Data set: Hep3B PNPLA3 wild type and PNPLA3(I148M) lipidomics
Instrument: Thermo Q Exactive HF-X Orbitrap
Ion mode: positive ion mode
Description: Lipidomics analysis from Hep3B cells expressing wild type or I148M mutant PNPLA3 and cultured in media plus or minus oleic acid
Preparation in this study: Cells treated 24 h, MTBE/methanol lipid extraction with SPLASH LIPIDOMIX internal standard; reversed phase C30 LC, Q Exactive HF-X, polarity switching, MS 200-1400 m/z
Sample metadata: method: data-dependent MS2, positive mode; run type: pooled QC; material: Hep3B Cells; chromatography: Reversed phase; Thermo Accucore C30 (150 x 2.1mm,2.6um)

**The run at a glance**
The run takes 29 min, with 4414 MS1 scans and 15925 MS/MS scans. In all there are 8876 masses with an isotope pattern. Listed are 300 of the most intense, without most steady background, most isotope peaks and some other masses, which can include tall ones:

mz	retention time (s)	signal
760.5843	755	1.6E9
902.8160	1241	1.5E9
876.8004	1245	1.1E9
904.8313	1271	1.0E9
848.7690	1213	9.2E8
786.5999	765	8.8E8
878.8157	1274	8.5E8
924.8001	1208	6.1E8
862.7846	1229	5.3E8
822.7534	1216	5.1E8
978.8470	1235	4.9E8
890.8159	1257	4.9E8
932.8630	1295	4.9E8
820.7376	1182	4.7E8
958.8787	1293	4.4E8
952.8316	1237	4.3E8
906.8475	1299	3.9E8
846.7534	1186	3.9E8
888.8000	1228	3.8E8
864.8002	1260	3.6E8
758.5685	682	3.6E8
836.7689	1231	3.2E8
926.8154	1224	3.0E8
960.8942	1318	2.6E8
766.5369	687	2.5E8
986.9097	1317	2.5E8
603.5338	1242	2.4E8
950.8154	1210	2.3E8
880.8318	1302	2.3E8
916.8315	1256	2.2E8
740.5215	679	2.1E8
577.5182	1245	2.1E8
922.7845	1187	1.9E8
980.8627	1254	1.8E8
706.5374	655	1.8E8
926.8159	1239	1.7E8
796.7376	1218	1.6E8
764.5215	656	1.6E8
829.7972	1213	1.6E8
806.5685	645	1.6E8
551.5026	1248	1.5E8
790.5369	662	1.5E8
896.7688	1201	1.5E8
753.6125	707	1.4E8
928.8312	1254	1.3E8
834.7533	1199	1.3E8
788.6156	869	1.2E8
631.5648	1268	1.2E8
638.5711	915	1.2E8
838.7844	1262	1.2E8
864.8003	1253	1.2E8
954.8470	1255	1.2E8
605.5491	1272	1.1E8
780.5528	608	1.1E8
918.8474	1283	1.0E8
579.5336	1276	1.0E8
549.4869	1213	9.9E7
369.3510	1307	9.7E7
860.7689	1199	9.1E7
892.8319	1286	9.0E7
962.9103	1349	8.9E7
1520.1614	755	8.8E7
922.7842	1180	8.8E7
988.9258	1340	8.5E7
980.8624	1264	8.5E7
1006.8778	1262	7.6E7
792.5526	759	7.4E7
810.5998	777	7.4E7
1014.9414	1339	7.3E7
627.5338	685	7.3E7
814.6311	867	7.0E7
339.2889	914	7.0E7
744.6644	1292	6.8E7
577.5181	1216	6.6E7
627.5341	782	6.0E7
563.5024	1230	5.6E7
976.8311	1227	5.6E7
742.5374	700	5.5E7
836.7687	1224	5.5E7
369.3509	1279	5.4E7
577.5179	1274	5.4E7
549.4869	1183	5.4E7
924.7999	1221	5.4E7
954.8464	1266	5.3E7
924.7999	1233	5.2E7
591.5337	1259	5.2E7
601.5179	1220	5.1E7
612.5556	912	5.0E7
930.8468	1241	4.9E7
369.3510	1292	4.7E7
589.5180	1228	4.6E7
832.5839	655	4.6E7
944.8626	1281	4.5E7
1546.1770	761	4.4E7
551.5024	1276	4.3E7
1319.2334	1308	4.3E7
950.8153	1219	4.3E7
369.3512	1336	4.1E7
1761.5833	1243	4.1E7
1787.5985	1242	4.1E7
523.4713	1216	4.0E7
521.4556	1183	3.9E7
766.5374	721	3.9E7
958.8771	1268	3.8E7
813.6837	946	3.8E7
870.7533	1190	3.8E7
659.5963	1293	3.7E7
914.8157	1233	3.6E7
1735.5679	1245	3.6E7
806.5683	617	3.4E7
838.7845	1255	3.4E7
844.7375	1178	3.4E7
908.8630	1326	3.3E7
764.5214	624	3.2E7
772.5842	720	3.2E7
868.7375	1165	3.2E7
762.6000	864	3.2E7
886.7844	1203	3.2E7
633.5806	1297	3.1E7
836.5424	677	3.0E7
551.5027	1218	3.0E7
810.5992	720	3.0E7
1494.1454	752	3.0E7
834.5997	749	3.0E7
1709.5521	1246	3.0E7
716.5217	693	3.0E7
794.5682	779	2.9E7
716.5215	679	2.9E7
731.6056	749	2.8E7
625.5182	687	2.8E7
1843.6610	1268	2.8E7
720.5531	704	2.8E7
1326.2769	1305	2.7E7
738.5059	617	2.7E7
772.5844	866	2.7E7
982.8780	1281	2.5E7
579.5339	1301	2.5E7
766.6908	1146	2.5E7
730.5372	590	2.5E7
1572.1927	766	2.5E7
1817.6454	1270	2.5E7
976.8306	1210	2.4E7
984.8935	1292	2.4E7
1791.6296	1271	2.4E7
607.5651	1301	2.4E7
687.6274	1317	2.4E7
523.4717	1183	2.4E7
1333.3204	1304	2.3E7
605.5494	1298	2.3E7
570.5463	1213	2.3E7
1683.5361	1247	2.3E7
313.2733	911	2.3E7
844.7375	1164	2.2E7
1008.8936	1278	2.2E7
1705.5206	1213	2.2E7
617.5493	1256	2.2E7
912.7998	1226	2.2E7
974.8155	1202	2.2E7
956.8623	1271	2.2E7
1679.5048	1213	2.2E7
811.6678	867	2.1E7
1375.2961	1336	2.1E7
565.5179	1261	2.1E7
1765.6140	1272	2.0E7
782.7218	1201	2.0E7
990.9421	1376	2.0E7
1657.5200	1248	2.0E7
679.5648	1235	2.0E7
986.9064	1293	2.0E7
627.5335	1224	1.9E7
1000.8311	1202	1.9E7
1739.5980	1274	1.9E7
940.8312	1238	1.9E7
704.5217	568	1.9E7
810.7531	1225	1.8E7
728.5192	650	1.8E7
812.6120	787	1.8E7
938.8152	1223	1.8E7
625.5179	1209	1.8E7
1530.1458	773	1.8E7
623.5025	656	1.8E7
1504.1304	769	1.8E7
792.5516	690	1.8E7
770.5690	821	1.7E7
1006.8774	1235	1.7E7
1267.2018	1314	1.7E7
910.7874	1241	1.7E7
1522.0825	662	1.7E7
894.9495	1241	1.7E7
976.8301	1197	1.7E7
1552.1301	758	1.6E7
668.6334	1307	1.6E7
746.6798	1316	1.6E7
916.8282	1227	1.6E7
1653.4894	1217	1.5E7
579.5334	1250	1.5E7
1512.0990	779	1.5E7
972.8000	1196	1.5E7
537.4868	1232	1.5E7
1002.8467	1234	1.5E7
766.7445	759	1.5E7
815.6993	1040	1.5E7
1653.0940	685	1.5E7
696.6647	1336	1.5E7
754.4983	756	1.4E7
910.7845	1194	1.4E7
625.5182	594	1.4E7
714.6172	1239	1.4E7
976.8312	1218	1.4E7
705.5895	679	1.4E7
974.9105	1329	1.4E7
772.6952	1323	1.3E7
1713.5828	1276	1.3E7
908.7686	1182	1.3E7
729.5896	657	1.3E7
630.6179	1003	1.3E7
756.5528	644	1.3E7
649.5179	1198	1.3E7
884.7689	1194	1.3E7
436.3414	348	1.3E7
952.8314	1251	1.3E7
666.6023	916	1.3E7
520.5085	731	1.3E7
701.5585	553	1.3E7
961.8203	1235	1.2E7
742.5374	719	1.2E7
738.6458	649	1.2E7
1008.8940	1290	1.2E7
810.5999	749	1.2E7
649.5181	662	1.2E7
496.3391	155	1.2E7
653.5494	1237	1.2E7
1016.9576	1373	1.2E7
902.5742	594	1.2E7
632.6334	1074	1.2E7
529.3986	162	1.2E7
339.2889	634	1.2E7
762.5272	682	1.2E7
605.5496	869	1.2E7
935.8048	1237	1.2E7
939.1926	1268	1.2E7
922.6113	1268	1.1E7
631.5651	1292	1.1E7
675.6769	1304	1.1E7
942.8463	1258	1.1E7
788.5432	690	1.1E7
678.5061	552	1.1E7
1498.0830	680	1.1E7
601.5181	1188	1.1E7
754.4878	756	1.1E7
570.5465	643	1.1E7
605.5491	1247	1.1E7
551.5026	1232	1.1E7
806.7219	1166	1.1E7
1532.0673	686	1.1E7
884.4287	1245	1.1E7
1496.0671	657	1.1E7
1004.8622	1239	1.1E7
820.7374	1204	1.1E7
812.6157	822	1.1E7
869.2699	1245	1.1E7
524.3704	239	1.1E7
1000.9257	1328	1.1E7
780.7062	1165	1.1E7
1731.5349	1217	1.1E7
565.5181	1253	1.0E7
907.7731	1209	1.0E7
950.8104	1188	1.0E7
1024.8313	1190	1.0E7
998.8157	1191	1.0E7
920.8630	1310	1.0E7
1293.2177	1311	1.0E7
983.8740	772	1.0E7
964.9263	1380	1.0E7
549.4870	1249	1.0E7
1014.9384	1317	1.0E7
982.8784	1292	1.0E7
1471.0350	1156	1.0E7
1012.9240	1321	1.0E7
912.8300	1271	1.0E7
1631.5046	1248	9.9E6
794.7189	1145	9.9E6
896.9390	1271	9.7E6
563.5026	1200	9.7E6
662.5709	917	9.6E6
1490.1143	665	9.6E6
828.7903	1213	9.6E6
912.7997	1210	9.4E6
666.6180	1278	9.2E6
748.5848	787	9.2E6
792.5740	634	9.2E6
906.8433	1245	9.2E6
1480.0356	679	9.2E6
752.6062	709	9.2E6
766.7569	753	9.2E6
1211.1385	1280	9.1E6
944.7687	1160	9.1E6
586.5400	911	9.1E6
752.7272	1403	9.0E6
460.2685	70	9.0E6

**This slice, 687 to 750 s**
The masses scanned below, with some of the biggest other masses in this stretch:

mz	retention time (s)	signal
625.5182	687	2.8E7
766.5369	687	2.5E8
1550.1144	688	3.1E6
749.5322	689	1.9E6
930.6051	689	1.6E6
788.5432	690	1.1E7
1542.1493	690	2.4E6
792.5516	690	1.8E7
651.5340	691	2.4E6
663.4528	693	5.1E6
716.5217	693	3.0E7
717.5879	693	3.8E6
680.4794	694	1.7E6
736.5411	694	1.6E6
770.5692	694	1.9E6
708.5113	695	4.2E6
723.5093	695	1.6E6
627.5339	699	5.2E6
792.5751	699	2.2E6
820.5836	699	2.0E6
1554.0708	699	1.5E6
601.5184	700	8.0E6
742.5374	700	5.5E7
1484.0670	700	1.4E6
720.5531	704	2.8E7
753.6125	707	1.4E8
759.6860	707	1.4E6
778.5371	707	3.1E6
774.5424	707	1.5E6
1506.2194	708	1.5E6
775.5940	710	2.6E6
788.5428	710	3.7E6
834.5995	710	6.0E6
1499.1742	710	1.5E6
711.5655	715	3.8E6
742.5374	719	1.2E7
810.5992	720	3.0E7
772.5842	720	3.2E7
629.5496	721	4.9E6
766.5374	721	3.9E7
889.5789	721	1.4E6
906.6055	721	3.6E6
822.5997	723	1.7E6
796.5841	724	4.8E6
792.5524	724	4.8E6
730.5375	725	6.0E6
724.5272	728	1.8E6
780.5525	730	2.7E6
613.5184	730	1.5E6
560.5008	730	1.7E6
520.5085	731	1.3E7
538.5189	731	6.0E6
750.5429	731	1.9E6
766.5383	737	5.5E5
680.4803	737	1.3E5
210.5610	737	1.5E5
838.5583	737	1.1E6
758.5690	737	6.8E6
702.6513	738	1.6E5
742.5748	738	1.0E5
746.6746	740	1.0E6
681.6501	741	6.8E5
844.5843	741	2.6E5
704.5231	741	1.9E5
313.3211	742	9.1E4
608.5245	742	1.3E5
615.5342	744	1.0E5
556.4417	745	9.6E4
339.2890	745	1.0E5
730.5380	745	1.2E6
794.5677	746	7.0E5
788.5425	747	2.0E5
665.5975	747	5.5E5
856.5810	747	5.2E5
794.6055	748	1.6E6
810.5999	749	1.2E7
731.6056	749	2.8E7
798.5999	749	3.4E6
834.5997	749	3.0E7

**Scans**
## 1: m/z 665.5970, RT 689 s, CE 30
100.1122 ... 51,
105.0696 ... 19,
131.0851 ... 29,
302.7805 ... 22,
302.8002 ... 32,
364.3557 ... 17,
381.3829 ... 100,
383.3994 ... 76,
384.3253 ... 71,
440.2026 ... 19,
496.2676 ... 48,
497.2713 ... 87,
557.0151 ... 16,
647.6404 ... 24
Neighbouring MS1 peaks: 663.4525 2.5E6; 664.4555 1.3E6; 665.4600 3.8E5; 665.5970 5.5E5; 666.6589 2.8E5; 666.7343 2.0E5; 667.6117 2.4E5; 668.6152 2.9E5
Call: No confident formula. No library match.

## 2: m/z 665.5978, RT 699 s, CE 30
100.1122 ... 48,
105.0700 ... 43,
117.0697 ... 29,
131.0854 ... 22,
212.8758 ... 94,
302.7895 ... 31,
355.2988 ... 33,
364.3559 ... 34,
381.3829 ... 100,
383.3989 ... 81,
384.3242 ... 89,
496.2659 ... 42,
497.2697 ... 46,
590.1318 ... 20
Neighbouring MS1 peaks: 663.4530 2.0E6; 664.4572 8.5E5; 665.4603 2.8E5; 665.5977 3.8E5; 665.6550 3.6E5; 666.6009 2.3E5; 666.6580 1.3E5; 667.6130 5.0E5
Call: No confident formula. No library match. The spectrum may be mixed.

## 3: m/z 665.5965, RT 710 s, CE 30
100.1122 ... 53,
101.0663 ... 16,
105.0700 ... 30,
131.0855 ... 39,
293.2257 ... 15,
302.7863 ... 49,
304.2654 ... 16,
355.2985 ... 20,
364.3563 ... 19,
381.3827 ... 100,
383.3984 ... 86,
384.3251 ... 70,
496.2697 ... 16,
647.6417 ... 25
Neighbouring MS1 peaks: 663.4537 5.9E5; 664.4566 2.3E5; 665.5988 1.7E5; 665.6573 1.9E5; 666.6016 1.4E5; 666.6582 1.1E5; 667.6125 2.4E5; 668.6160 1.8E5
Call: No confident formula. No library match. The spectrum may be mixed.

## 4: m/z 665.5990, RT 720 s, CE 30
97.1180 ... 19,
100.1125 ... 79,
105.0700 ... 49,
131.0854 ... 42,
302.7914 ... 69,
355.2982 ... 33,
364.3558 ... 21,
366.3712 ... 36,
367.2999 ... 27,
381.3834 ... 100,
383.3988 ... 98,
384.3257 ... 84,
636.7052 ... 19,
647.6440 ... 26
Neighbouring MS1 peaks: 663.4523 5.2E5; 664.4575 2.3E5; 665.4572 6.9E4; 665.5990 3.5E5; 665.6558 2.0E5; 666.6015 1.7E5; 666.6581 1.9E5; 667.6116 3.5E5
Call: No confident formula. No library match.

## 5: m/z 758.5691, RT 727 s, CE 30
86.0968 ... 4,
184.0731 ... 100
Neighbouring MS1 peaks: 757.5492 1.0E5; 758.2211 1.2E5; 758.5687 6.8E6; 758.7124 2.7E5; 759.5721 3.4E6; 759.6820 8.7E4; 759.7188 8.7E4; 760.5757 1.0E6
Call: Level 3: PC 34:2 | C42H80NO8P | [M+H]+.
Assigned peaks: 184.0731: C5H15NO4P+ | 86.0968: C5H12N+

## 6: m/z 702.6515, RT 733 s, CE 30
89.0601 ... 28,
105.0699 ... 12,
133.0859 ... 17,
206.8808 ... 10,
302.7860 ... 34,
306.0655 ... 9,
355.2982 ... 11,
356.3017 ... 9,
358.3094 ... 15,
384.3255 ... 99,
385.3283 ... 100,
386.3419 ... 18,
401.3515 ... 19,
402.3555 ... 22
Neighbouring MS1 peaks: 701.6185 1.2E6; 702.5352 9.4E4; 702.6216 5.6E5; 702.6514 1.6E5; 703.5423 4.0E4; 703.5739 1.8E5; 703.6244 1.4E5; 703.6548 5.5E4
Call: No confident formula. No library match. The spectrum may be mixed.

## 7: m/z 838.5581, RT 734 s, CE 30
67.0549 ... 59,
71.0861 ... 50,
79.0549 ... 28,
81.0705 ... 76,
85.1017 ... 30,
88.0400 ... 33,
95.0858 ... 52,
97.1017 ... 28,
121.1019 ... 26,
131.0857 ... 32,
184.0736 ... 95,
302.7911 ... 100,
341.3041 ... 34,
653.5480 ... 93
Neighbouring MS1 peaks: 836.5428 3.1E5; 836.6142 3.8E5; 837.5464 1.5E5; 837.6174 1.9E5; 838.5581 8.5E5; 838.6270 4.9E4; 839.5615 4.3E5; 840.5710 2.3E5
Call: PS 40:5, C46H80NO10P, [M+H]+; phosphatidylserine by its class-specific fragments. Only the total of carbons and double bonds is known.
Assigned peaks: 131.0857: C10H11+ | 121.1019: C9H13+ | 97.1017: C7H13+ | 95.0858: C7H11+ | 88.0400: C3H6NO2+ | 85.1017: C6H13+ | 81.0705: C6H9+ | 79.0549: C6H7+ | 71.0861: C5H11+ | 67.0549: C5H7+

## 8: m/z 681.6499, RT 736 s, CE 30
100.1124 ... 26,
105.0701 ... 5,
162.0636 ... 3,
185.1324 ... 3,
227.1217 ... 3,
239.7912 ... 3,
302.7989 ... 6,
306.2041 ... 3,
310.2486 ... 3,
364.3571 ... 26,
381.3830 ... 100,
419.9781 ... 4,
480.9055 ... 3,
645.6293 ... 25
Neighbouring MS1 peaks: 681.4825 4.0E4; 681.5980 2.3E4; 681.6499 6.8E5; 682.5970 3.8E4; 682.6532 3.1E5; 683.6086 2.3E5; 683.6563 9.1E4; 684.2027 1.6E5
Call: Composition C42H85N2O4+; not identified further.

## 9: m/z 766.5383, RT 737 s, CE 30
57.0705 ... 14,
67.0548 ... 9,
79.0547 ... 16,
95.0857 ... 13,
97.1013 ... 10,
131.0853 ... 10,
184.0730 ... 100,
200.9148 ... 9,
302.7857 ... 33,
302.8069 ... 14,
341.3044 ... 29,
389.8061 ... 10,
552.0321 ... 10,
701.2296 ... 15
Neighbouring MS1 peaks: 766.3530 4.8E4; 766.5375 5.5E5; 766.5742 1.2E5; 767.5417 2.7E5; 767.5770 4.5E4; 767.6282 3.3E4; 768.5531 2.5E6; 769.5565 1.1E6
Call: Composition C43H77NO8P+; not identified further. Likely class: Glycerophospholipids. A better scan would help confirm this.
Assigned peaks: 184.0730: C5H15NO4P+ | 131.0853: C10H11+ | 97.1013: C7H13+ | 95.0857: C7H11+ | 79.0547: C6H7+ | 67.0548: C5H7+ | 57.0705: C4H9+

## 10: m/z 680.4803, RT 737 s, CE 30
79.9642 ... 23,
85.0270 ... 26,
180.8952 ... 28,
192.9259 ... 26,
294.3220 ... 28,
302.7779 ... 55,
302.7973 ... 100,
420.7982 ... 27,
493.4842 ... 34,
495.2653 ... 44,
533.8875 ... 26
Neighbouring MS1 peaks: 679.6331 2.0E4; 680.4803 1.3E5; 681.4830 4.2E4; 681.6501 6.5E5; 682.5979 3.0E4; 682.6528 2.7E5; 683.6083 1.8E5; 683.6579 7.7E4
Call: Tentative composition C42H67NO4P+. This ion alone may not settle the call. Much of the strong signal is not assigned to this ion.

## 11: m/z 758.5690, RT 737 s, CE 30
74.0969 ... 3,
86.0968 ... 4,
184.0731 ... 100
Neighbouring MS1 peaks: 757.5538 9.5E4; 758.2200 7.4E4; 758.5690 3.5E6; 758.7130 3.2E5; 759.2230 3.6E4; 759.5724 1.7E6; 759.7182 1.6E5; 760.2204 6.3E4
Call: Fragments are those of a phosphatidylcholine. Mass fits PC 34:2, C42H80NO8P, as [M+H]+. Only the total of carbons and double bonds is known.
Assigned peaks: 184.0731: C5H15NO4P+

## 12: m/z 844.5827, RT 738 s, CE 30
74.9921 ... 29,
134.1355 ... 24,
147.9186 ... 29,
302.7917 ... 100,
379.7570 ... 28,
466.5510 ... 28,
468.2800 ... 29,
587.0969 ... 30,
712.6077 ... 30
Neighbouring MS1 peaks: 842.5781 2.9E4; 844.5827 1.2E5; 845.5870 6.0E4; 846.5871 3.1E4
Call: Composition C47H84NNaO8P+; not identified further. This ion alone may not settle the call. Much of the strong signal is not assigned to this ion.

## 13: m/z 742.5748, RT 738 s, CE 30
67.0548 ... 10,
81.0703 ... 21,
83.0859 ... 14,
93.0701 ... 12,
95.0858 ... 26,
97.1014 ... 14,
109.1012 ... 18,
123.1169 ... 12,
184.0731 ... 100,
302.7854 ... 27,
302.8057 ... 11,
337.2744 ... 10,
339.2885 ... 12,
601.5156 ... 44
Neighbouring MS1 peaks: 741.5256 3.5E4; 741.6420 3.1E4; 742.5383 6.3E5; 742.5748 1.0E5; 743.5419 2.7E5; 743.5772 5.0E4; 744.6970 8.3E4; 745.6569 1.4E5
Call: No confident formula. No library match. The spectrum may be mixed.

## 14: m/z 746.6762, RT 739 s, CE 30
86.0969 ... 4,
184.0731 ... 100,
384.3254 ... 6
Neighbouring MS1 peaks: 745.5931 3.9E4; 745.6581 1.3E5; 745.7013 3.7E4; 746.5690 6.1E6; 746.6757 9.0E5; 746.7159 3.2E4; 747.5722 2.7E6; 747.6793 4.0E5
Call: Candidate ion formulas, none certain: C44H93NO5P+ 0.15. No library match. The spectrum may be mixed.

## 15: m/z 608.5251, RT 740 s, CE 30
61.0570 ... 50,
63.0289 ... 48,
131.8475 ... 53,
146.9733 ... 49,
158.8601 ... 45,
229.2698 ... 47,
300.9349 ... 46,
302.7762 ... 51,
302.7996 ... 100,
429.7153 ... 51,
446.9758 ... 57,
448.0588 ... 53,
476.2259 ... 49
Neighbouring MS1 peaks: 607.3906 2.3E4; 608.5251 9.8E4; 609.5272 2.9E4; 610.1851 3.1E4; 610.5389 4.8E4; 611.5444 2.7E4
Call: Likely inorganic or metal-containing ion.

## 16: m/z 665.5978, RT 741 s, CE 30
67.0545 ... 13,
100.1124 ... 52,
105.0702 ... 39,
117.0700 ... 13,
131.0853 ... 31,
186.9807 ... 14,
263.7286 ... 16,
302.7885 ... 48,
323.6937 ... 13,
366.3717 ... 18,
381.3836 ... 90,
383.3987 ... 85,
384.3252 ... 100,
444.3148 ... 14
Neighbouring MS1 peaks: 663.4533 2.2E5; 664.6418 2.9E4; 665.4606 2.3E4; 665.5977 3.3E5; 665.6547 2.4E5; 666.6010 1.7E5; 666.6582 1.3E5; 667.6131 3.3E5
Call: No confident formula. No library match.

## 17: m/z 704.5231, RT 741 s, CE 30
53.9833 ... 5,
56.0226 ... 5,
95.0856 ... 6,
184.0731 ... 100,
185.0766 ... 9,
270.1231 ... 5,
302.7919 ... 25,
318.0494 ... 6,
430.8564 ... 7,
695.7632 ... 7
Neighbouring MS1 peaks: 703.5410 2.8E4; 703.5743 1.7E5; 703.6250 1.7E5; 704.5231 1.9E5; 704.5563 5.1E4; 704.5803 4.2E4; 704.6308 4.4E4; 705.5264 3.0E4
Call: Level 3: PC 30:1 | C38H74NO8P | [M+H]+.
Assigned peaks: 184.0731: C5H15NO4P+ | 95.0856: C7H11+

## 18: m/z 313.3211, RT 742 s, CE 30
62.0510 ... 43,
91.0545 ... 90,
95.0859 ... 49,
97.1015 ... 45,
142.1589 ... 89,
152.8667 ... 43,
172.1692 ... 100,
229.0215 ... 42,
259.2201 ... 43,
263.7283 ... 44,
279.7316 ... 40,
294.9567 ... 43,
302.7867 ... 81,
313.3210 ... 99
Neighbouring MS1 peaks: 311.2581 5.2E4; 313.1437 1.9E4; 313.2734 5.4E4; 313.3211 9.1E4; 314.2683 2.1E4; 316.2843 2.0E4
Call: Tentative composition C19H41N2O+. The call may need more than this one scan.

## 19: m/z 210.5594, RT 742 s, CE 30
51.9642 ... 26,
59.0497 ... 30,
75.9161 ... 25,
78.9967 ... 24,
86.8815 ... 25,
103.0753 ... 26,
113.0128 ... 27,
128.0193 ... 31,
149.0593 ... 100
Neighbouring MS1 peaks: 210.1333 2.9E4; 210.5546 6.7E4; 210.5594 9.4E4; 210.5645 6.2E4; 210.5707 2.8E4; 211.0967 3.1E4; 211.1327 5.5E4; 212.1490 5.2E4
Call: No confident formula. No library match. The spectrum may be mixed.

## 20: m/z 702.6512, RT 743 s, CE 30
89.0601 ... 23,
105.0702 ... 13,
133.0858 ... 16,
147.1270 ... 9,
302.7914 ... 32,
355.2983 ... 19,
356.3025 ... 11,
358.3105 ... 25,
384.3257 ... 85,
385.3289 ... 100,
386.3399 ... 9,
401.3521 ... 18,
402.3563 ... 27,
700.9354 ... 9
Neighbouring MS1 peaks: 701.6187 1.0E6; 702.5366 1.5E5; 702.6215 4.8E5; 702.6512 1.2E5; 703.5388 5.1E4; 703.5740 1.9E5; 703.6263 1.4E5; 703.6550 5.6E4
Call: No confident formula. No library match. The spectrum may be mixed.

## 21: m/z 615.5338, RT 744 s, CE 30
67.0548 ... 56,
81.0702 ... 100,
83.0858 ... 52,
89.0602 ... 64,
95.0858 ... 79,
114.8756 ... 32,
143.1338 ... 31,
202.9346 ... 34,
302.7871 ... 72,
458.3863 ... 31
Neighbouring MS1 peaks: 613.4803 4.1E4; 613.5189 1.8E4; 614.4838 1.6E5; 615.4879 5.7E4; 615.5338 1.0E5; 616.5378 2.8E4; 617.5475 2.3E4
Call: Tentative composition C40H71O4+.
Assigned peaks: 95.0858: C7H11+ | 83.0858: C6H11+ | 81.0702: C6H9+ | 67.0548: C5H7+

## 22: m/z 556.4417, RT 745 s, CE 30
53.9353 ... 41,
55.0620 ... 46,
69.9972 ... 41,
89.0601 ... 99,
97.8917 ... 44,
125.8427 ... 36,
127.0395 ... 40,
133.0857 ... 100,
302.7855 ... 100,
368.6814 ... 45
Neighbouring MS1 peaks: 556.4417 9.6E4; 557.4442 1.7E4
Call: Tentative composition C28H62NO9+. Much of the strong signal is not assigned to this ion.

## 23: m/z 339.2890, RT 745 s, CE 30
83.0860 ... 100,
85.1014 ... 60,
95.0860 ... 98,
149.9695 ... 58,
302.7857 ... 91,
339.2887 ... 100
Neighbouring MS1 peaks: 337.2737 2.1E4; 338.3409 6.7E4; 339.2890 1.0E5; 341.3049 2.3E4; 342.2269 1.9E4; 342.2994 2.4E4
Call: Composition C21H39O3+; not identified further. May be an in-source fragment.
Assigned peaks: 339.2887: precursor | 95.0860: C7H11+ | 85.1014: C6H13+ | 83.0860: C6H11+

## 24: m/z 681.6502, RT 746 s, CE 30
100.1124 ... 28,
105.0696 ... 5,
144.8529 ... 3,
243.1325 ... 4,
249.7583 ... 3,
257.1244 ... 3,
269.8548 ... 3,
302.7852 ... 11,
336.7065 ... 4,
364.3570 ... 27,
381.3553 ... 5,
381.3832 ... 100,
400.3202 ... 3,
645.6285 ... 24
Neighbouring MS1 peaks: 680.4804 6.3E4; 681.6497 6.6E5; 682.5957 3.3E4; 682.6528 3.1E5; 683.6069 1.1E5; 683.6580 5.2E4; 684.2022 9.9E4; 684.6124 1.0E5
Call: Composition C42H85N2O4+; not identified further.

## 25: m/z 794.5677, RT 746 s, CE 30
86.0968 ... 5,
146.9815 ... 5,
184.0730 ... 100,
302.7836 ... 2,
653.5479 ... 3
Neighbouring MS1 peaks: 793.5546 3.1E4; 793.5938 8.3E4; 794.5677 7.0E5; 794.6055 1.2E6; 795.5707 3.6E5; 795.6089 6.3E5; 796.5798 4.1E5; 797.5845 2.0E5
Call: Ion C45H81NO8P+, likely [M+H]+ of C45H80NO8P; structure open. Likely class: Glycerophospholipids.
Assigned peaks: 184.0730: C5H15NO4P+ | 86.0968: C5H12N+

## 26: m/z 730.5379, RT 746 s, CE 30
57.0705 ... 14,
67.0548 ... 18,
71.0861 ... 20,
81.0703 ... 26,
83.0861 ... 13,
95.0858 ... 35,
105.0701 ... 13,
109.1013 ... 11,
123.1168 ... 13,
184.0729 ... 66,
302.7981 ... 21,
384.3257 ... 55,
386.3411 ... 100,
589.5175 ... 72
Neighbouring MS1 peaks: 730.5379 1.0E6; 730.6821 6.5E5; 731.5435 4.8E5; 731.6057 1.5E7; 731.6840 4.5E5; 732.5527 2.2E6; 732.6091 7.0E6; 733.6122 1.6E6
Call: Composition C40H77NO8P+; not identified further. Likely class: Glycerophospholipids.
Assigned peaks: 184.0729: C5H15NO4P+ | 123.1168: C9H15+ | 109.1013: C8H13+ | 105.0701: C8H9+ | 95.0858: C7H11+ | 83.0861: C6H11+ | 81.0703: C6H9+ | 71.0861: C5H11+ | 67.0548: C5H7+ | 57.0705: C4H9+

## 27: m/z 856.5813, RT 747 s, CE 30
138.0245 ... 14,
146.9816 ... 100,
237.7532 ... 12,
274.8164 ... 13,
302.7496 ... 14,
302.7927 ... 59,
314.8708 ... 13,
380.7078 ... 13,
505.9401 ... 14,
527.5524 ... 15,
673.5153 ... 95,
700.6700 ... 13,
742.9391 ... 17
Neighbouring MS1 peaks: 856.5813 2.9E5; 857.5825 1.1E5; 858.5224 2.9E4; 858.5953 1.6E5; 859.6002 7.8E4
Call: [M+Na]+ of PC 40:6, C48H84NO8P. This ion alone may not settle the call.
Assigned peaks: 673.5153: C36H75NaO7P+ | 146.9816: C2H5NaO4P+

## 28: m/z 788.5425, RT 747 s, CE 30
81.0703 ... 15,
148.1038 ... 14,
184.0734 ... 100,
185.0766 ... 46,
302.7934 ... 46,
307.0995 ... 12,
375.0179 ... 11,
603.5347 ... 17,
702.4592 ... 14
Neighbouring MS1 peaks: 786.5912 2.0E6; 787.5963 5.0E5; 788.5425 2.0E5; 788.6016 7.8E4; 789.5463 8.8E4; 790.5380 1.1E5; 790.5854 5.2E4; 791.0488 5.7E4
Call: Tentatively the lipid PS 36:2 (C42H78NO10P, [M+H]+).

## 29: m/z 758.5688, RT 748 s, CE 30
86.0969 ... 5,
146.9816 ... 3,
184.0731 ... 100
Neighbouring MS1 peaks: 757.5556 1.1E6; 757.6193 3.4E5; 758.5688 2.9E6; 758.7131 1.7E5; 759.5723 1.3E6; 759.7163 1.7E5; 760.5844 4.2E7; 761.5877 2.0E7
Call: [M+H]+ of PC 34:2, C42H80NO8P.
Assigned peaks: 184.0731: C5H15NO4P+ | 86.0969: C5H12N+

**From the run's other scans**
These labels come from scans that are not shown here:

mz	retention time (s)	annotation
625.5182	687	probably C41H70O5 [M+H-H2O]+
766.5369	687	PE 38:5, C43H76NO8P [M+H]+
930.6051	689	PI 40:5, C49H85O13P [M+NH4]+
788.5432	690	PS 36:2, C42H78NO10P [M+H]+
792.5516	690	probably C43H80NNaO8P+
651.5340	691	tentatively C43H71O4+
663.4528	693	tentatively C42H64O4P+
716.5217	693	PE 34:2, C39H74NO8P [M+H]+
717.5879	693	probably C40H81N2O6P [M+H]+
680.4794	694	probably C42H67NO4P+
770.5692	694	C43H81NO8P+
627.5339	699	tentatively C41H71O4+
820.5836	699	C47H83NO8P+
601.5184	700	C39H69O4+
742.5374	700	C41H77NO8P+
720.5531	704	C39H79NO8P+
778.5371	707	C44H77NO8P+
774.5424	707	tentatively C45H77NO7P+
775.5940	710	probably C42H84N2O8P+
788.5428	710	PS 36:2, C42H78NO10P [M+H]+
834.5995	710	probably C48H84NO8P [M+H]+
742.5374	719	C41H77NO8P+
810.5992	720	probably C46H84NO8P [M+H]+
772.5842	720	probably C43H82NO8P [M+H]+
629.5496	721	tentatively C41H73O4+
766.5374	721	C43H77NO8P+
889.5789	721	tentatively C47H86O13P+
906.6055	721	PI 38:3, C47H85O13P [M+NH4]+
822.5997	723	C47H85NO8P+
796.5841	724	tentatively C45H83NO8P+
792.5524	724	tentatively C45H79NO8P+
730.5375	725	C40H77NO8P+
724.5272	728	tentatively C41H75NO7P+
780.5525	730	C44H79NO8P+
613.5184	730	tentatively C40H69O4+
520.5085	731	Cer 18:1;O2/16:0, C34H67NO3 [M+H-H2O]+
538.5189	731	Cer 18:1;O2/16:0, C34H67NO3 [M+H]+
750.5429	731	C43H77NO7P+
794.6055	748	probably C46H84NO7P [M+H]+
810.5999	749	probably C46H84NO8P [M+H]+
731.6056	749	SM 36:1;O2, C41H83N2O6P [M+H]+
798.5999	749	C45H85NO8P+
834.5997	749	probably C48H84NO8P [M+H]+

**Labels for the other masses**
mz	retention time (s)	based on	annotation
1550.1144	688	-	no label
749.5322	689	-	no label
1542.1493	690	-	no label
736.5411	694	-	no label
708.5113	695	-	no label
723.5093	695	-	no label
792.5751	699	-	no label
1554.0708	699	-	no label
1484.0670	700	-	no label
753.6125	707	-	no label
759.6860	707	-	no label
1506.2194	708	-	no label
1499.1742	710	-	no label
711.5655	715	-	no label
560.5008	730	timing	probably [M+Na]+ of the molecule that gives 538.5189 (Cer 18:1;O2/16:0)
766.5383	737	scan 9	probably C43H77NO8P+
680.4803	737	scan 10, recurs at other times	tentatively C42H67NO4P+ (the spectrum may be mixed) (perhaps background, or a peak's tail)
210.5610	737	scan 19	no label
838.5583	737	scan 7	PS 40:5, C46H80NO10P [M+H]+
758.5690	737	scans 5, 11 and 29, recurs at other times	PC 34:2, C42H80NO8P [M+H]+ (perhaps background, or a peak's tail)
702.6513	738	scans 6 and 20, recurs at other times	no label (perhaps background, or a peak's tail)
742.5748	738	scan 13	no label
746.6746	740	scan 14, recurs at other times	no label (perhaps background, or a peak's tail)
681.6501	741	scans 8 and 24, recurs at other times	probably C42H85N2O4+ (perhaps background, or a peak's tail)
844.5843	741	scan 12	probably C47H84NNaO8P+ (the spectrum may be mixed)
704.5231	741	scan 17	PC 30:1, C38H74NO8P [M+H]+
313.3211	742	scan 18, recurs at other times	tentatively C19H41N2O+ (perhaps background, or a peak's tail)
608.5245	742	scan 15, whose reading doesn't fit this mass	no label
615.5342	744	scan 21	tentatively C40H71O4+
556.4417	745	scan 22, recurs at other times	tentatively C28H62NO9+ (the spectrum may be mixed) (perhaps background, or a peak's tail)
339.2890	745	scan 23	C21H39O3+
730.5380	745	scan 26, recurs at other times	C40H77NO8P+ (perhaps background, or a peak's tail)
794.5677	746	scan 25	probably C45H80NO8P [M+H]+
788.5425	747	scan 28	tentatively PS 36:2, C42H78NO10P [M+H]+
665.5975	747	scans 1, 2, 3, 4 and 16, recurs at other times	no label (perhaps background, or a peak's tail)
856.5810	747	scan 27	likely PC 40:6, C48H84NO8P [M+Na]+

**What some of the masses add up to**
- At 731 s, 2 masses probably come from one molecule, Cer 18:1;O2/16:0 (C34H67NO3): 538.5189 [M+H]+ and 560.5008 [M+Na]+.